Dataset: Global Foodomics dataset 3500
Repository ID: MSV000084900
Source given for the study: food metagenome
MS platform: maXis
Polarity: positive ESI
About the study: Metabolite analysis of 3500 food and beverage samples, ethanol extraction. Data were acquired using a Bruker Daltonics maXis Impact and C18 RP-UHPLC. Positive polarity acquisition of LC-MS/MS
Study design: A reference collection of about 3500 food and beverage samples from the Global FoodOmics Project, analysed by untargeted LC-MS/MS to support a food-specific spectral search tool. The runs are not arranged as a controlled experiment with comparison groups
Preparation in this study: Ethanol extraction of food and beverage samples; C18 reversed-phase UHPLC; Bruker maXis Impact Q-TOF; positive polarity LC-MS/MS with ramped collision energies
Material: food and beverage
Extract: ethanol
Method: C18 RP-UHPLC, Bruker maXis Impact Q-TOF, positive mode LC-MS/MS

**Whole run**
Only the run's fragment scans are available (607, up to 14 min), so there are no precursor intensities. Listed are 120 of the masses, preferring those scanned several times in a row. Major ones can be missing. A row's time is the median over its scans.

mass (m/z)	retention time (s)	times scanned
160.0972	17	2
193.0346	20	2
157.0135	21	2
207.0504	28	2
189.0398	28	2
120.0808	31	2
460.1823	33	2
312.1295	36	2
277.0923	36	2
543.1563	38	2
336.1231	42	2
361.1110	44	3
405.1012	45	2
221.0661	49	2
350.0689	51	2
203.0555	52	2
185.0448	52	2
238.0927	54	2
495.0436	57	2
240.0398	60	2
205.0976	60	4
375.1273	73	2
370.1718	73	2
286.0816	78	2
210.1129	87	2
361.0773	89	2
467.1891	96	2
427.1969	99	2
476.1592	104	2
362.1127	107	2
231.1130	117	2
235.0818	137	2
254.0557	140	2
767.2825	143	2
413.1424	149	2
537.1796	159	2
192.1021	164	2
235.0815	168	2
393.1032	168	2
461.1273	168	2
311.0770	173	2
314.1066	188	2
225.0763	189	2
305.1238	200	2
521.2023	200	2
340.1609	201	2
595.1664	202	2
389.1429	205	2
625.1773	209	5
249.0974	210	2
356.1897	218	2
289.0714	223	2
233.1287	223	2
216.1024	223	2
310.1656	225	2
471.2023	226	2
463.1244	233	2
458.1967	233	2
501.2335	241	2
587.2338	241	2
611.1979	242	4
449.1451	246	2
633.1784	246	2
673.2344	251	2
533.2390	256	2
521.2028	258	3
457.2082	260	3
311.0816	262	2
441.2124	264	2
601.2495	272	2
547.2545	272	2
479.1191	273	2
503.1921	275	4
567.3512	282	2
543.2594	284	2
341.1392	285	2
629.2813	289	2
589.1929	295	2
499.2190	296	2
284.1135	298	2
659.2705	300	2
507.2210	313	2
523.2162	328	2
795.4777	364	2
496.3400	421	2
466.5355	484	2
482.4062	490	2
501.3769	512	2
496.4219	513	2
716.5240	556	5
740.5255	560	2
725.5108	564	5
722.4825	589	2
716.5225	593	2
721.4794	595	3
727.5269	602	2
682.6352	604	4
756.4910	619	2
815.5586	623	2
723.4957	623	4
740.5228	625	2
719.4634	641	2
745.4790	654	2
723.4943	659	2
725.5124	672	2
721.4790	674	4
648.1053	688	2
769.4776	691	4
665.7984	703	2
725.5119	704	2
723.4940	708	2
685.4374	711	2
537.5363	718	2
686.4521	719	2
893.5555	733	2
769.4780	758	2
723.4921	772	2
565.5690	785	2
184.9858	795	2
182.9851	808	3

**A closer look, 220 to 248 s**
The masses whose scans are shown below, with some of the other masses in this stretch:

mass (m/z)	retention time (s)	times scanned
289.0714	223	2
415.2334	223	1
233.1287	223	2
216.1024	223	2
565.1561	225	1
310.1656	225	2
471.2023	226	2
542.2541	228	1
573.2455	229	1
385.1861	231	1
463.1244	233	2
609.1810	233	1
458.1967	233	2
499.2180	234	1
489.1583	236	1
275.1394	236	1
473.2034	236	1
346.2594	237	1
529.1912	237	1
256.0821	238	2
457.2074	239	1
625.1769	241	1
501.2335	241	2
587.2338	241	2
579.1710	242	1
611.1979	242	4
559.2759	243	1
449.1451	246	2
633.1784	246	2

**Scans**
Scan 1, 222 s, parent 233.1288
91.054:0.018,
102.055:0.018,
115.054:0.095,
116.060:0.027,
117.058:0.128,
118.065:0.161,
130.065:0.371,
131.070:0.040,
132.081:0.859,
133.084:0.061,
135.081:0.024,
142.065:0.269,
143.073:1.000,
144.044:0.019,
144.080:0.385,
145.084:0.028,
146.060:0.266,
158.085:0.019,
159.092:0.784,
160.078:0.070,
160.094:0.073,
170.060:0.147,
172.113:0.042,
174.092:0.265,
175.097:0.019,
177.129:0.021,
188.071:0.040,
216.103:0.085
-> [M+H]+ of Tryptophan ethyl ester (C13H16N2O2); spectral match. CCOC(=O)C(N)Cc1c[nH]c2ccccc12. (Organic acids and derivatives / Carboxylic acids and derivatives).
Peaks: m/z 91.054 C7H7+ (C6H10N2O2 lost); m/z 102.055 C4H8NO2+ (*C(N)C(=O)OCC); m/z 115.054 C9H7+ (C4H10N2O2 lost); m/z 117.058 C8H7N+•; m/z 118.065 C8H8N+ (*c1c[nH]c2ccccc12); m/z 130.065 C9H8N+ indolylmethyl (quinolinium); m/z 132.081 C9H10N+ (*Cc1c[nH]c2ccccc12); m/z 142.065 C10H8N+ (C3H9NO2 lost); m/z 143.073 C10H9N+•; m/z 144.044 C9H6NO+ (C4H11NO lost); m/z 144.080 C10H10N+ (C3H7NO2 lost); m/z 146.060 C9H8NO+ (C4H9NO lost); m/z 159.092 C10H11N2+ tryptophan immonium; m/z 170.060 C11H8NO+; m/z 172.113 C12H14N+ (CH3NO2 lost); m/z 174.092 C11H12NO+ (C2H5NO lost); m/z 188.071 C11H10NO2+ (C2H7N lost)

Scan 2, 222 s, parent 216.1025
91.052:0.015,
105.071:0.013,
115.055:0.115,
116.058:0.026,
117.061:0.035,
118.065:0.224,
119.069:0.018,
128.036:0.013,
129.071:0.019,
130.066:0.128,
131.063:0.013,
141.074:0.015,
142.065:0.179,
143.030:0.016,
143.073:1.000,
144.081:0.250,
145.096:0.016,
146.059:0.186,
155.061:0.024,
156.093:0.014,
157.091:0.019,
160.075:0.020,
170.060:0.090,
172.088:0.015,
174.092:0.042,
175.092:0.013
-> Appears at about the same time as scan 1, and together they fit one molecule, C13H16N2O2, as [M+H]+ there and [M+H-NH3]+ here. That would make the ion C13H14NO2+.
Peaks: m/z 115.055 C9H7+ (C4H7NO2 lost); m/z 118.065 C8H8N+ (C5H6O2 lost); m/z 130.066 C9H8N+ (C4H6O2 lost); m/z 142.065 C10H8N+ (C3H6O2 lost); m/z 143.073 C10H9N+•; m/z 144.081 C10H10N+ (C3H4O2 lost); m/z 146.059 C9H8NO+ (C4H6O lost); m/z 170.060 C11H8NO+ (C2H6O lost); m/z 174.092 C11H12NO+ (C2H2O lost)

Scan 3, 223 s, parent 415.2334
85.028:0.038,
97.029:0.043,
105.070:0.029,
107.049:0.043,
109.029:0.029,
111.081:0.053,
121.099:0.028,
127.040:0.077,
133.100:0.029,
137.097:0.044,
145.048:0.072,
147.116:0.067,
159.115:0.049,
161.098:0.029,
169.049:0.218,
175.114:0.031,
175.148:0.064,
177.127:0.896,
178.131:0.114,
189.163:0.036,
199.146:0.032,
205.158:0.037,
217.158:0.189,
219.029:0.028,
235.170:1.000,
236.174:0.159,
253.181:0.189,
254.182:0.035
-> Likely formula C21H34O8 ([M+H]+, ion C21H35O8+). (p = 0.98). Likely class: Prenol lipids.
Peaks: m/z 97.029 C5H5O2+; m/z 107.049 C7H7O+; m/z 111.081 C7H11O+; m/z 137.097 C9H13O+; m/z 169.049 C8H9O4+; m/z 175.148 C13H19+; m/z 177.127 C12H17O+; m/z 217.158 C15H21O+ (C6H14O7 lost); m/z 235.170 C15H23O2+ (C6H12O6 lost); m/z 253.181 C15H25O3+ (C6H10O5 lost)

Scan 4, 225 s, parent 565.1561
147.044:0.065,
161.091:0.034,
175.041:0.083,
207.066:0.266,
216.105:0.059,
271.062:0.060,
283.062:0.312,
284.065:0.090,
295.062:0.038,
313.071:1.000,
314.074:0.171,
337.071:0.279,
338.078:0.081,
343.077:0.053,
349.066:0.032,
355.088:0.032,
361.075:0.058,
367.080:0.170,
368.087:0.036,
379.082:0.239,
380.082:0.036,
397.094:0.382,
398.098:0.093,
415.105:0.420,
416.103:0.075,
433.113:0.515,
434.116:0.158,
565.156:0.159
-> Likely formula C26H28O14 ([M+H]+, ion C26H29O14+). (p = 0.98). Likely class: Flavonoids.
Ranked candidates for C26H28O14 [M+H]+: Isovitexin 2''-O-arabinoside, O=c1cc(-c2ccc(O)cc2)oc2cc(O)c(C3OC(CO)C(O)C(O)C3OC3OCC(O)C(O)C3O)c(O)c12: 0.10; O=c1cc(-c2ccc(O)cc2)oc2c(C3OC(CO)C(O)C(O)C3OC3OCC(O)C(O)C3O)c(O)cc(O)c12: 0.06; O=c1cc(-c2ccc(O)cc2)oc2c(C3OC(CO)C(O)C(O)C3OC3OC(CO)C(O)C3O)c(O)cc(O)c12: 0.04; not listed: 0.80
Peaks: m/z 147.044 C9H7O2+; m/z 207.066 C11H11O4+; m/z 313.071 C17H13O6+; m/z 337.071 C19H13O6+; m/z 361.075 C14H17O11+; m/z 367.080 C20H15O7+ (C6H14O7 lost); m/z 397.094 C21H17O8+ (C5H12O6 lost); m/z 433.113 C21H21O10+ (C5H8O4 lost); m/z 565.156 precursor

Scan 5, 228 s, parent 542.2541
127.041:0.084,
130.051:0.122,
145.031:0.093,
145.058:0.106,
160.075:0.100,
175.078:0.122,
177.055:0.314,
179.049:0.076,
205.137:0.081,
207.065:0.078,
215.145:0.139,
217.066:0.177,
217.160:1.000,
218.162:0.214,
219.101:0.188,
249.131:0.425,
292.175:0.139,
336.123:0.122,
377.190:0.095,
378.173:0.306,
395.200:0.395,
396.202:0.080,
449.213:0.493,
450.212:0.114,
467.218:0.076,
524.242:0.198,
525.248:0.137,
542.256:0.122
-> Likely formula C25H39N3O8S ([M+H]+, ion C25H40N3O8S+). (p = 0.90). Likely class: Carboxylic acids and derivatives.
Peaks: m/z 130.051 C5H8NO3+; m/z 145.031 C6H9O2S+; m/z 177.055 C10H9O3+; m/z 205.137 C9H21N2OS+; m/z 207.065 C11H11O4+; m/z 217.066 C16H9O+; m/z 217.160 C15H21O+; m/z 219.101 C11H13N3O2+•; m/z 249.131 C15H21OS+; m/z 292.175 C13H26NO6+; m/z 336.123 C12H22N3O6S+; m/z 377.190 C20H29N2O3S+ (C5H11NO5 lost); m/z 378.173 C20H28NO4S+ (C5H12N2O4 lost); m/z 395.200 C20H31N2O4S+ (C5H9NO4 lost); m/z 450.212 C23H32NO8+ (C2H8N2S lost); m/z 524.242 C25H38N3O7S+ (H2O lost); m/z 542.256 precursor

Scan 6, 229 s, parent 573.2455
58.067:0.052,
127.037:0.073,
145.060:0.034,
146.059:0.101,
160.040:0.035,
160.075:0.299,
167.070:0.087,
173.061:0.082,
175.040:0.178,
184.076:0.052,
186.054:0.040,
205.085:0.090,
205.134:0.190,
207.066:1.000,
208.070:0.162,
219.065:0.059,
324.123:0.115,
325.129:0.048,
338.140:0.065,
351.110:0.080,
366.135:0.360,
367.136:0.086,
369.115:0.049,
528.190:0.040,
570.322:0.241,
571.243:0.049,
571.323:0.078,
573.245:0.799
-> Likely formula C29H36N2O10 ([M+H]+, ion C29H37N2O10+). (p = 0.73).
Peaks: m/z 146.059 C9H8NO+; m/z 160.075 C10H10NO+; m/z 167.070 C9H11O3+; m/z 173.061 C11H9O2+; m/z 175.040 C10H7O3+; m/z 184.076 C12H10NO+; m/z 205.085 C12H13O3+; m/z 205.134 C12H17N2O+; m/z 207.066 C11H11O4+; m/z 219.065 C12H11O4+; m/z 324.123 C19H18NO4+; m/z 338.140 C20H20NO4+; m/z 366.135 C21H20NO5+; m/z 573.245 precursor

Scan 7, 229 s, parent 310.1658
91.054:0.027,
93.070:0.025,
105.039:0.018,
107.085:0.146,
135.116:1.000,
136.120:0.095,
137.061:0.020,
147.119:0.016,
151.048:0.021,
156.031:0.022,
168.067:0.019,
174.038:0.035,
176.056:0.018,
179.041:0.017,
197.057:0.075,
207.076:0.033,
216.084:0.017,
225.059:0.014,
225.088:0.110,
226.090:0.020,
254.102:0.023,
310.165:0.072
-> Neutral losses: C8H13NO5 to 107.085. Candidate ion formulas, none certain: C16H24NO5+, score 0.70. If C16H24NO5+: fragments: 135.116 C10H15+, 107.085 C8H11+. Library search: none.

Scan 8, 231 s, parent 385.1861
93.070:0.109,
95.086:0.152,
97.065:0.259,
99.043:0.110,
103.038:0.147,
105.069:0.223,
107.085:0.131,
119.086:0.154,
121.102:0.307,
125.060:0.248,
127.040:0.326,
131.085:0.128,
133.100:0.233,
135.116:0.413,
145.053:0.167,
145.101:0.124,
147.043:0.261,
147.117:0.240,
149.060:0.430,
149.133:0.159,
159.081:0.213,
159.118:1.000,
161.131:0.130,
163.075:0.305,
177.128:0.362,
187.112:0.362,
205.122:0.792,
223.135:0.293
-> Likely formula C19H28O8 ([M+H]+, ion C19H29O8+). (p = 0.75).
Peaks: m/z 93.070 C7H9+; m/z 95.086 C7H11+; m/z 97.065 C6H9O+; m/z 103.038 C4H7O3+; m/z 105.069 C8H9+; m/z 119.086 C9H11+; m/z 121.102 C9H13+; m/z 125.060 C7H9O2+; m/z 131.085 C10H11+; m/z 145.101 C11H13+; m/z 147.043 C9H7O2+; m/z 147.117 C11H15+; m/z 149.060 C9H9O2+; m/z 149.133 C11H17+; m/z 159.081 C11H11O+; m/z 159.118 C12H15+; m/z 163.075 C10H11O2+; m/z 177.128 C12H17O+; m/z 187.112 C13H15O+ (C6H14O7 lost); m/z 205.122 C13H17O2+ (C6H12O6 lost)

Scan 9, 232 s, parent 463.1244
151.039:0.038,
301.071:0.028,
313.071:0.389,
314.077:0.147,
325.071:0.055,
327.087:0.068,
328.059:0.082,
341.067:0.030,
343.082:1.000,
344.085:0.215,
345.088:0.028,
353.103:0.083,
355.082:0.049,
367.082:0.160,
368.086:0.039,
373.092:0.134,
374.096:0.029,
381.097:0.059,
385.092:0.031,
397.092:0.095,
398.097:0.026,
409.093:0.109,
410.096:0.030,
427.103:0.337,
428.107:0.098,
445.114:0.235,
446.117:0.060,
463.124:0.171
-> Level 3: C22H22O11 | [M+H]+ | Scoparin or isomer | COc1cc(-c2cc(=O)c3c(O)cc(O)c(C4OC(CO)C(O)C(O)C4O)c3o2)ccc1O The isomer Isoscoparin (COc1cc(-c2cc(=O)c3c(O)c(C4OC(CO)C(O)C(O)C4O)c(O)cc3o2)ccc1O) fits about as well.
Peaks: m/z 313.071 C17H13O6+ (C5H10O5 lost); m/z 325.071 C18H13O6+ (C4H10O5 lost); m/z 343.082 C18H15O7+ (C4H8O4 lost); m/z 353.103 C20H17O6+ (C2H6O5 lost); m/z 355.082 C19H15O7+ (C3H8O4 lost); m/z 367.082 C20H15O7+; m/z 373.092 C19H17O8+ (C3H6O3 lost); m/z 381.097 C21H17O7+; m/z 385.092 C20H17O8+ (C2H6O3 lost); m/z 397.092 C21H17O8+; m/z 409.093 C22H17O8+ (3 H2O lost); m/z 427.103 C22H19O9+ (2 H2O lost); m/z 445.114 C22H21O10+ (H2O lost); m/z 463.124 precursor

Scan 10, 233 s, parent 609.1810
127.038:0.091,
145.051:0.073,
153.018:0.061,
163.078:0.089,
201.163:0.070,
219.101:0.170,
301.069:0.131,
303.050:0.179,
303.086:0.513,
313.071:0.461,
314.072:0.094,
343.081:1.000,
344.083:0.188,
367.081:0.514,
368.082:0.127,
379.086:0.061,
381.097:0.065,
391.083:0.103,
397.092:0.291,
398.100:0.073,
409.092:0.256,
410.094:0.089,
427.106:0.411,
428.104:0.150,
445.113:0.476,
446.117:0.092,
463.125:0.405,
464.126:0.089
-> [M+H]+ of C28H32O15; a weak lead is Diosmetin 8-C-(2''-rhamnosylglucoside), COc1ccc(-c2cc(=O)c3c(O)cc(O)c(C4OC(CO)C(O)C(O)C4OC4OC(C)C(O)C(O)C4O)c3o2)cc1O or something close to it. (p = 0.51).
Peaks: m/z 145.051 C6H9O4+; m/z 153.018 C7H5O4+; m/z 219.101 C13H15O3+; m/z 303.050 C15H11O7+; m/z 303.086 C16H15O6+; m/z 313.071 C17H13O6+; m/z 343.081 C18H15O7+; m/z 367.081 C20H15O7+; m/z 379.086 C14H19O12+; m/z 381.097 C21H17O7+; m/z 397.092 C21H17O8+; m/z 445.113 C22H21O10+ (C6H12O5 lost); m/z 463.125 C22H23O11+ (C6H10O4 lost)

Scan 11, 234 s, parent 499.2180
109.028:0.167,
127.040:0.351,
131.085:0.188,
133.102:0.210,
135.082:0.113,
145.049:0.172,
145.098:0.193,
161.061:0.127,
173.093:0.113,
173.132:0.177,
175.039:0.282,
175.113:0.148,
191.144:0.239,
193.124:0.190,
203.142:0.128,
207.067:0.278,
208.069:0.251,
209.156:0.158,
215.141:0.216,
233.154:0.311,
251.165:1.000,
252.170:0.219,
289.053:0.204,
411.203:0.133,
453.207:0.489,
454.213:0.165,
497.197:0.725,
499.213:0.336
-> Neutral losses: C12H20O10 to 175.113. Fragments with one fitting formula: 173.132 C13H17+, 131.085 C10H11+, 127.040 C6H7O3+. Formula: undetermined. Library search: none.

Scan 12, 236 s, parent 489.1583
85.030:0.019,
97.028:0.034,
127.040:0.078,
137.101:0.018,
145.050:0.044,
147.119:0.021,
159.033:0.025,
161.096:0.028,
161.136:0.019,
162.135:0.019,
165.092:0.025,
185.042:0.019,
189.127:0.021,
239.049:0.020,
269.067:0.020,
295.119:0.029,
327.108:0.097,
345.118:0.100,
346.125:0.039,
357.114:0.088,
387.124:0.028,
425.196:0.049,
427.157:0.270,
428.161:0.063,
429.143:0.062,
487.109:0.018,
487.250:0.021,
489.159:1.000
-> Formula: undetermined. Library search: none.

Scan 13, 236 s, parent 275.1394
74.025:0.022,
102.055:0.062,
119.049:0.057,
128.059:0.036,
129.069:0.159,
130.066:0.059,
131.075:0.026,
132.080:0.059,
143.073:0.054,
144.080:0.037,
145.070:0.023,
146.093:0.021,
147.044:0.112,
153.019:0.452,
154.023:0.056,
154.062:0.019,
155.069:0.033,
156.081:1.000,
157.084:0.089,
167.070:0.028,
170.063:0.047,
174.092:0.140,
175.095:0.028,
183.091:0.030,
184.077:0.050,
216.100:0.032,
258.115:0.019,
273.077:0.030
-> Likely formula C15H18N2O3 ([M+H]+, ion C15H19N2O3+). (p = 0.73).
Peaks: m/z 102.055 C4H8NO2+ (C11H11NO lost); m/z 119.049 C8H7O+ (C7H12N2O2 lost); m/z 130.066 C9H8N+ (C6H11NO3 lost); m/z 132.080 C9H10N+ (C6H9NO3 lost); m/z 147.044 C9H7O2+ (C6H12N2O lost); m/z 156.081 C11H10N+ (C4H9NO3 lost); m/z 174.092 C11H12NO+ (C4H7NO2 lost); m/z 184.077 C12H10NO+ (C3H9NO2 lost)

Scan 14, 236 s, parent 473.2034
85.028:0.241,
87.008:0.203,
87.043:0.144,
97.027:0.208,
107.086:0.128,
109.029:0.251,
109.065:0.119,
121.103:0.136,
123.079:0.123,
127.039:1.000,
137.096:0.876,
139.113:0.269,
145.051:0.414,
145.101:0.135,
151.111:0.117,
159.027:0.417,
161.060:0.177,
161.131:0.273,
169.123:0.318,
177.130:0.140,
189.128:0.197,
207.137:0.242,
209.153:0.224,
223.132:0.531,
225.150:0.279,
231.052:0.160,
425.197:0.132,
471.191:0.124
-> Best ion formula, uncertain: C22H33O11+. (p = 0.70).
Ranked candidates for C22H32O11 [M+H]+: CC1=CC(=O)CC(C)(C)C1C1OC1C(C)OC1OC(COC(=O)CC(=O)O)C(O)C(O)C1O (in silico): 0.15; not listed: 0.85
Peaks: m/z 85.028 C4H5O2+; m/z 87.008 C3H3O3+; m/z 107.086 C8H11+; m/z 109.029 C6H5O2+; m/z 109.065 C7H9O+; m/z 127.039 C6H7O3+; m/z 137.096 C9H13O+; m/z 139.113 C9H15O+; m/z 145.051 C6H9O4+; m/z 145.101 C11H13+; m/z 161.060 C10H9O2+; m/z 169.123 C10H17O2+; m/z 189.128 C13H17O+; m/z 207.137 C13H19O2+; m/z 223.132 C13H19O3+; m/z 225.150 C13H21O3+

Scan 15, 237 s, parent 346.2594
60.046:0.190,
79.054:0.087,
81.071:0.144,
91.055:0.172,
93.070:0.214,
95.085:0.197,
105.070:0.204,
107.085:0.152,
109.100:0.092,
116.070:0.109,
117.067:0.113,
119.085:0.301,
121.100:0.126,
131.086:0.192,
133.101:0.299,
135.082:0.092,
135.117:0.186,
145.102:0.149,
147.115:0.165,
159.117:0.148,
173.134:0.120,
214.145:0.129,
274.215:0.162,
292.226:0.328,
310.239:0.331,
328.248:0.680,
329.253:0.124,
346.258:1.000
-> Likely formula C18H35NO5 ([M+H]+, ion C18H36NO5+). (p = 0.93).
Ranked candidates for C18H35NO5 [M+H]+: CC1NC(CCC(O)CCCCCCC(O)CC(=O)O)CCC1O: 0.09; Broussonetine D, O=C(CCCCO)CCCCCCCCC1NC(CO)C(O)C1O: 0.03; not listed: 0.88
Peaks: m/z 79.054 C6H7+; m/z 91.055 C7H7+; m/z 93.070 C7H9+; m/z 95.085 C7H11+; m/z 105.070 C8H9+; m/z 107.085 C8H11+; m/z 116.070 C5H10NO2+; m/z 119.085 C9H11+; m/z 131.086 C10H11+; m/z 133.101 C10H13+; m/z 135.117 C10H15+; m/z 145.102 C11H13+; m/z 159.117 C12H15+; m/z 310.239 C18H32NO3+ (2 H2O lost); m/z 328.248 C18H34NO4+ (H2O lost); m/z 346.258 precursor

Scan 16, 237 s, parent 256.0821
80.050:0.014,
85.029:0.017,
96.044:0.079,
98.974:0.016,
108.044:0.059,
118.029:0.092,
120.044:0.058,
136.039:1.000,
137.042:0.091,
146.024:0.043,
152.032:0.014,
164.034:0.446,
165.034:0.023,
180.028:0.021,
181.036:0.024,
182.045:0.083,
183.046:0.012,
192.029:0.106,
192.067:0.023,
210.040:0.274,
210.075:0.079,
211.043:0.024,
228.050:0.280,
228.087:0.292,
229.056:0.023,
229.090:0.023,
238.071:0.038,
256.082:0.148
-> Likely formula C11H13NO6 ([M+H]+, ion C11H14NO6+). (p = 0.90). Likely class: Pyridines and derivatives.
Peaks: m/z 96.044 C5H6NO+ (C6H8O5 lost); m/z 108.044 C6H6NO+ (C5H8O5 lost); m/z 118.029 C7H4NO+ (C4H10O5 lost); m/z 120.044 C7H6NO+ (C4H8O5 lost); m/z 136.039 C7H6NO2+ (C4H8O4 lost); m/z 164.034 C8H6NO3+ (C3H8O3 lost); m/z 182.045 C8H8NO4+ (C3H6O2 lost); m/z 192.029 C9H6NO4+; m/z 210.040 C9H8NO5+ (C2H6O lost); m/z 228.050 C9H10NO6+ (C2H4 lost); m/z 228.087 C10H14NO5+ (CO lost); m/z 256.082 precursor

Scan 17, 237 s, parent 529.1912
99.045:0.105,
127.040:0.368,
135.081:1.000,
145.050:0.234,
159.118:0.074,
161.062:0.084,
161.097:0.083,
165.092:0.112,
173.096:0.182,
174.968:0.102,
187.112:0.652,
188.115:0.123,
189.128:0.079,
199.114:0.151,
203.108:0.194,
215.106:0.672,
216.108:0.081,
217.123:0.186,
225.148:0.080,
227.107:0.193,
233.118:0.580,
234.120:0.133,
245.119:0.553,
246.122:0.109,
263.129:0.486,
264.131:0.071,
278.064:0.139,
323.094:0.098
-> Likely formula C24H32O13 ([M+H]+, ion C24H33O13+). (p = 0.96). Likely class: Prenol lipids.
Ranked candidates for C24H32O13 [M+H]+: CC(C=CC1(O)C(C)=CC(=O)CC1(C)COC1OC(COC(=O)CC(=O)O)C(O)C(O)C1O)=CC(=O)O (in silico): 0.13; not listed: 0.87
Peaks: m/z 99.045 C5H7O2+; m/z 127.040 C6H7O3+; m/z 135.081 C9H11O+; m/z 145.050 C6H9O4+; m/z 159.118 C12H15+; m/z 161.097 C11H13O+; m/z 173.096 C12H13O+; m/z 187.112 C13H15O+; m/z 189.128 C13H17O+; m/z 203.108 C13H15O2+; m/z 215.106 C14H15O2+; m/z 217.123 C14H17O2+; m/z 225.148 C13H21O3+; m/z 227.107 C15H15O2+; m/z 233.118 C14H17O3+; m/z 278.064 C10H14O9+•

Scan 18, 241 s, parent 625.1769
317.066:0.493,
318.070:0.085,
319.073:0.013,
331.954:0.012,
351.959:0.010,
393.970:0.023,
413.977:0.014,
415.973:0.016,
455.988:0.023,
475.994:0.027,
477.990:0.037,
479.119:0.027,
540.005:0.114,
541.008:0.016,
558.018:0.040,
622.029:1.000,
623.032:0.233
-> Ion formula C28H33O16+; adduct and structure open. Much of the strong signal is not assigned to this ion.

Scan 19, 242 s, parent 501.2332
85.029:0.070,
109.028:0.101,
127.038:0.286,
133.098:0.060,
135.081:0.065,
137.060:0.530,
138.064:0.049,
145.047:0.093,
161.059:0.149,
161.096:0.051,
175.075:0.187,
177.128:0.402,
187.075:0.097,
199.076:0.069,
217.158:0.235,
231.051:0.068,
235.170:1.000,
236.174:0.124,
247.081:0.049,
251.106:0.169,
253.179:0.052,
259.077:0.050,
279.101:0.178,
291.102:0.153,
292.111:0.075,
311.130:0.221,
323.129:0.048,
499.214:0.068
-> Best ion formula, uncertain: C24H37O11+. (p = 0.79).
Peaks: m/z 85.029 C4H5O2+; m/z 109.028 C6H5O2+; m/z 127.038 C6H7O3+; m/z 135.081 C9H11O+; m/z 137.060 C8H9O2+; m/z 161.096 C11H13O+; m/z 175.075 C11H11O2+; m/z 177.128 C12H17O+; m/z 187.075 C12H11O2+; m/z 199.076 C13H11O2+; m/z 217.158 C15H21O+; m/z 231.051 C9H11O7+; m/z 235.170 C15H23O2+; m/z 247.081 C10H15O7+; m/z 251.106 C17H15O2+; m/z 253.179 C15H25O3+; m/z 259.077 C18H11O2+

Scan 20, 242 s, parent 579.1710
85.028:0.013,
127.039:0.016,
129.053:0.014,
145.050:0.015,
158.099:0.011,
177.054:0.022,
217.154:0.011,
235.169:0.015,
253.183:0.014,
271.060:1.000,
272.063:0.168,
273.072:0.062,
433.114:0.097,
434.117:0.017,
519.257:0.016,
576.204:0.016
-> [M+H]+ of C27H30O14; a weak lead is Isorhoifolin, CC1OC(OCC2OC(Oc3cc(O)c4c(=O)cc(-c5ccc(O)cc5)oc4c3)C(O)C(O)C2O)C(O)C(O)C1O or something close to it. (p = 0.67).
Peaks: m/z 271.060 C15H11O5+; m/z 433.114 C21H21O10+ (C6H10O4 lost)

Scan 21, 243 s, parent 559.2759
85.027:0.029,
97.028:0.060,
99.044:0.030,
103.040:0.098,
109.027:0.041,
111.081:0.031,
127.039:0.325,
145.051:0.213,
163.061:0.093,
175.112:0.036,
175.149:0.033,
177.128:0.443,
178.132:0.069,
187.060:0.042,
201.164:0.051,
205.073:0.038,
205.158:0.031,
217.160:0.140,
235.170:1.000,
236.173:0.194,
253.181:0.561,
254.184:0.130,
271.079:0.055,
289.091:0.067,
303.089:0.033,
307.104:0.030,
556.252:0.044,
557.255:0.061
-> Likely formula C27H42O12 ([M+H]+, ion C27H43O12+). (p = 0.87).
Peaks: m/z 97.028 C5H5O2+; m/z 127.039 C6H7O3+; m/z 145.051 C6H9O4+; m/z 163.061 C6H11O5+; m/z 177.128 C12H17O+; m/z 187.060 C8H11O5+; m/z 201.164 C15H21+; m/z 235.170 C15H23O2+; m/z 253.181 C15H25O3+; m/z 289.091 C12H17O8+

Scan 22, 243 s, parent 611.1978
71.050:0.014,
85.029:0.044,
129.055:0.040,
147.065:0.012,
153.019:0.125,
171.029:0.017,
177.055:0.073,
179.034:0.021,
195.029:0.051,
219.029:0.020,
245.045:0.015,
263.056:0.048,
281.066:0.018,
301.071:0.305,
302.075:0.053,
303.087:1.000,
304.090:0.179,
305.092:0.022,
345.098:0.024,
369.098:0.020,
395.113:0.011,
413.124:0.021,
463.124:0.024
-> [M+H]+ of C28H34O15; a weak lead is Hesperidin, COc1ccc(C2CC(=O)c3c(O)cc(OC4OC(COC5OC(C)C(O)C(O)C5O)C(O)C(O)C4O)cc3O2)cc1O or something close to it. (p = 0.52).
Peaks: m/z 85.029 C4H5O2+; m/z 129.055 C6H9O3+; m/z 153.019 C7H5O4+; m/z 177.055 C10H9O3+; m/z 195.029 C9H7O5+; m/z 263.056 C13H11O6+; m/z 301.071 C16H13O6+; m/z 303.087 C16H15O6+

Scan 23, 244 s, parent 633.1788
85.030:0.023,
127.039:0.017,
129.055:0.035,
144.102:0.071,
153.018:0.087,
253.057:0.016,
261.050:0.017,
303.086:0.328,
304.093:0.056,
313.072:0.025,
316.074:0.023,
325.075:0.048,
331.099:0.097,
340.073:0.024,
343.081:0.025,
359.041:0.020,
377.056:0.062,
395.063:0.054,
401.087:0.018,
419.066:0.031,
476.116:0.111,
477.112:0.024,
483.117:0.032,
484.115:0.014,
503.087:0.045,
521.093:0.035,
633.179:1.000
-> Elutes with scan 22, and the two masses fit one molecule, C28H34O15, as [M+H]+ there and [M+Na]+ here. From this scan alone: [M+Na]+ of C28H34O15; probably Neohesperidin, COc1ccc(C2CC(=O)c3c(O)cc(OC4OC(CO)C(O)C(O)C4OC4OC(C)C(O)C(O)C4O)cc3O2)cc1O or a near isomer. (p = 0.85). Likely class: Flavonoids.
Ranked candidates for C28H34O15 [M+Na]+: Neohesperidin, COc1ccc(C2CC(=O)c3c(O)cc(OC4OC(CO)C(O)C(O)C4OC4OC(C)C(O)C(O)C4O)cc3O2)cc1O: 0.08; Hesperidin, COc1ccc(C2CC(=O)c3c(O)cc(OC4OC(COC5OC(C)C(O)C(O)C5O)C(O)C(O)C4O)cc3O2)cc1O: 0.06; COc1cc(C2CC(=O)c3c(O)cc(OC4OC(CO)C(O)C(O)C4OC4OC(C)C(O)C(O)C4O)cc3O2)ccc1O: 0.06; COc1ccc(C=CC(=O)c2c(O)cc(OC3OC(CO)C(O)C(O)C3OC3OC(C)C(O)C(O)C3O)cc2O)cc1O: 0.06; Clematin, COc1cc(C2CC(=O)c3c(O)cc(OC4OC(COC5OC(C)C(O)C(O)C5O)C(O)C(O)C4O)cc3O2)ccc1O: 0.04; not listed: 0.70
Peaks: m/z 127.039 C6H7O3+; m/z 129.055 C6H9O3+; m/z 153.018 C7H5O4+; m/z 303.086 C16H15O6+; m/z 313.072 C17H13O6+; m/z 325.075 C9H18NaO11+; m/z 331.099 C12H20NaO9+; m/z 343.081 C18H15O7+; m/z 359.041 C17H11O9+; m/z 401.087 C20H17O9+; m/z 521.093 C23H21O14+; m/z 633.179 precursor

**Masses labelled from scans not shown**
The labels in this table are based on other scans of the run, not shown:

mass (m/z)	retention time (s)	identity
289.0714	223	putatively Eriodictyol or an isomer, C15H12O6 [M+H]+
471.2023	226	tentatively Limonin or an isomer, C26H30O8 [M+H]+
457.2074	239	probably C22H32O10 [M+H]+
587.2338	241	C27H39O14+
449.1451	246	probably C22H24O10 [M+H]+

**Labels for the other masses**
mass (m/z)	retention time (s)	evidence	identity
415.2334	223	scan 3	probably C21H34O8 [M+H]+
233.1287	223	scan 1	putatively Tryptophan ethyl ester, C13H16N2O2 [M+H]+
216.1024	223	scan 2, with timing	probably [M+H-NH3]+ of the molecule that gives 233.1287 (putatively Tryptophan ethyl ester)
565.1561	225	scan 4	probably C26H28O14 [M+H]+
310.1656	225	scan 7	unlabelled
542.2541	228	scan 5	probably C25H39N3O8S [M+H]+
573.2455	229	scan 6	probably C29H36N2O10 [M+H]+
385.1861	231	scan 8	probably C19H28O8 [M+H]+
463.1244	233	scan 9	tentatively Scoparin or an isomer, C22H22O11 [M+H]+
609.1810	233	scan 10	tentatively Diosmetin 8-C-(2''-rhamnosylglucoside) or an isomer, C28H32O15 [M+H]+
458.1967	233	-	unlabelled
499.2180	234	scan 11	unlabelled
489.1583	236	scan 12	unlabelled
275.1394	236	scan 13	probably C15H18N2O3 [M+H]+
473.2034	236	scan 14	tentatively C22H33O11+
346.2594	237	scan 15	probably C18H35NO5 [M+H]+
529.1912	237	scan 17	probably C24H32O13 [M+H]+
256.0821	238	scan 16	probably C11H13NO6 [M+H]+
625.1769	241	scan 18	probably C28H33O16+ (the spectrum may be mixed)
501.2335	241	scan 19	tentatively C24H37O11+
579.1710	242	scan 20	tentatively Isorhoifolin or an isomer, C27H30O14 [M+H]+
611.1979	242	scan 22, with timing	tentatively Hesperidin or an isomer, C28H34O15 [M+H]+, though it may just be [M+H]+ of the molecule that gives 633.1784 (likely Neohesperidin or an isomer)
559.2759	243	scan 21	probably C27H42O12 [M+H]+
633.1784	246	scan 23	likely Neohesperidin or an isomer, C28H34O15 [M+Na]+

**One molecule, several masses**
- At 223 s, 2 masses probably come from one molecule, putatively Tryptophan ethyl ester (C13H16N2O2): 233.1287 [M+H]+ and 216.1024 [M+H-NH3]+.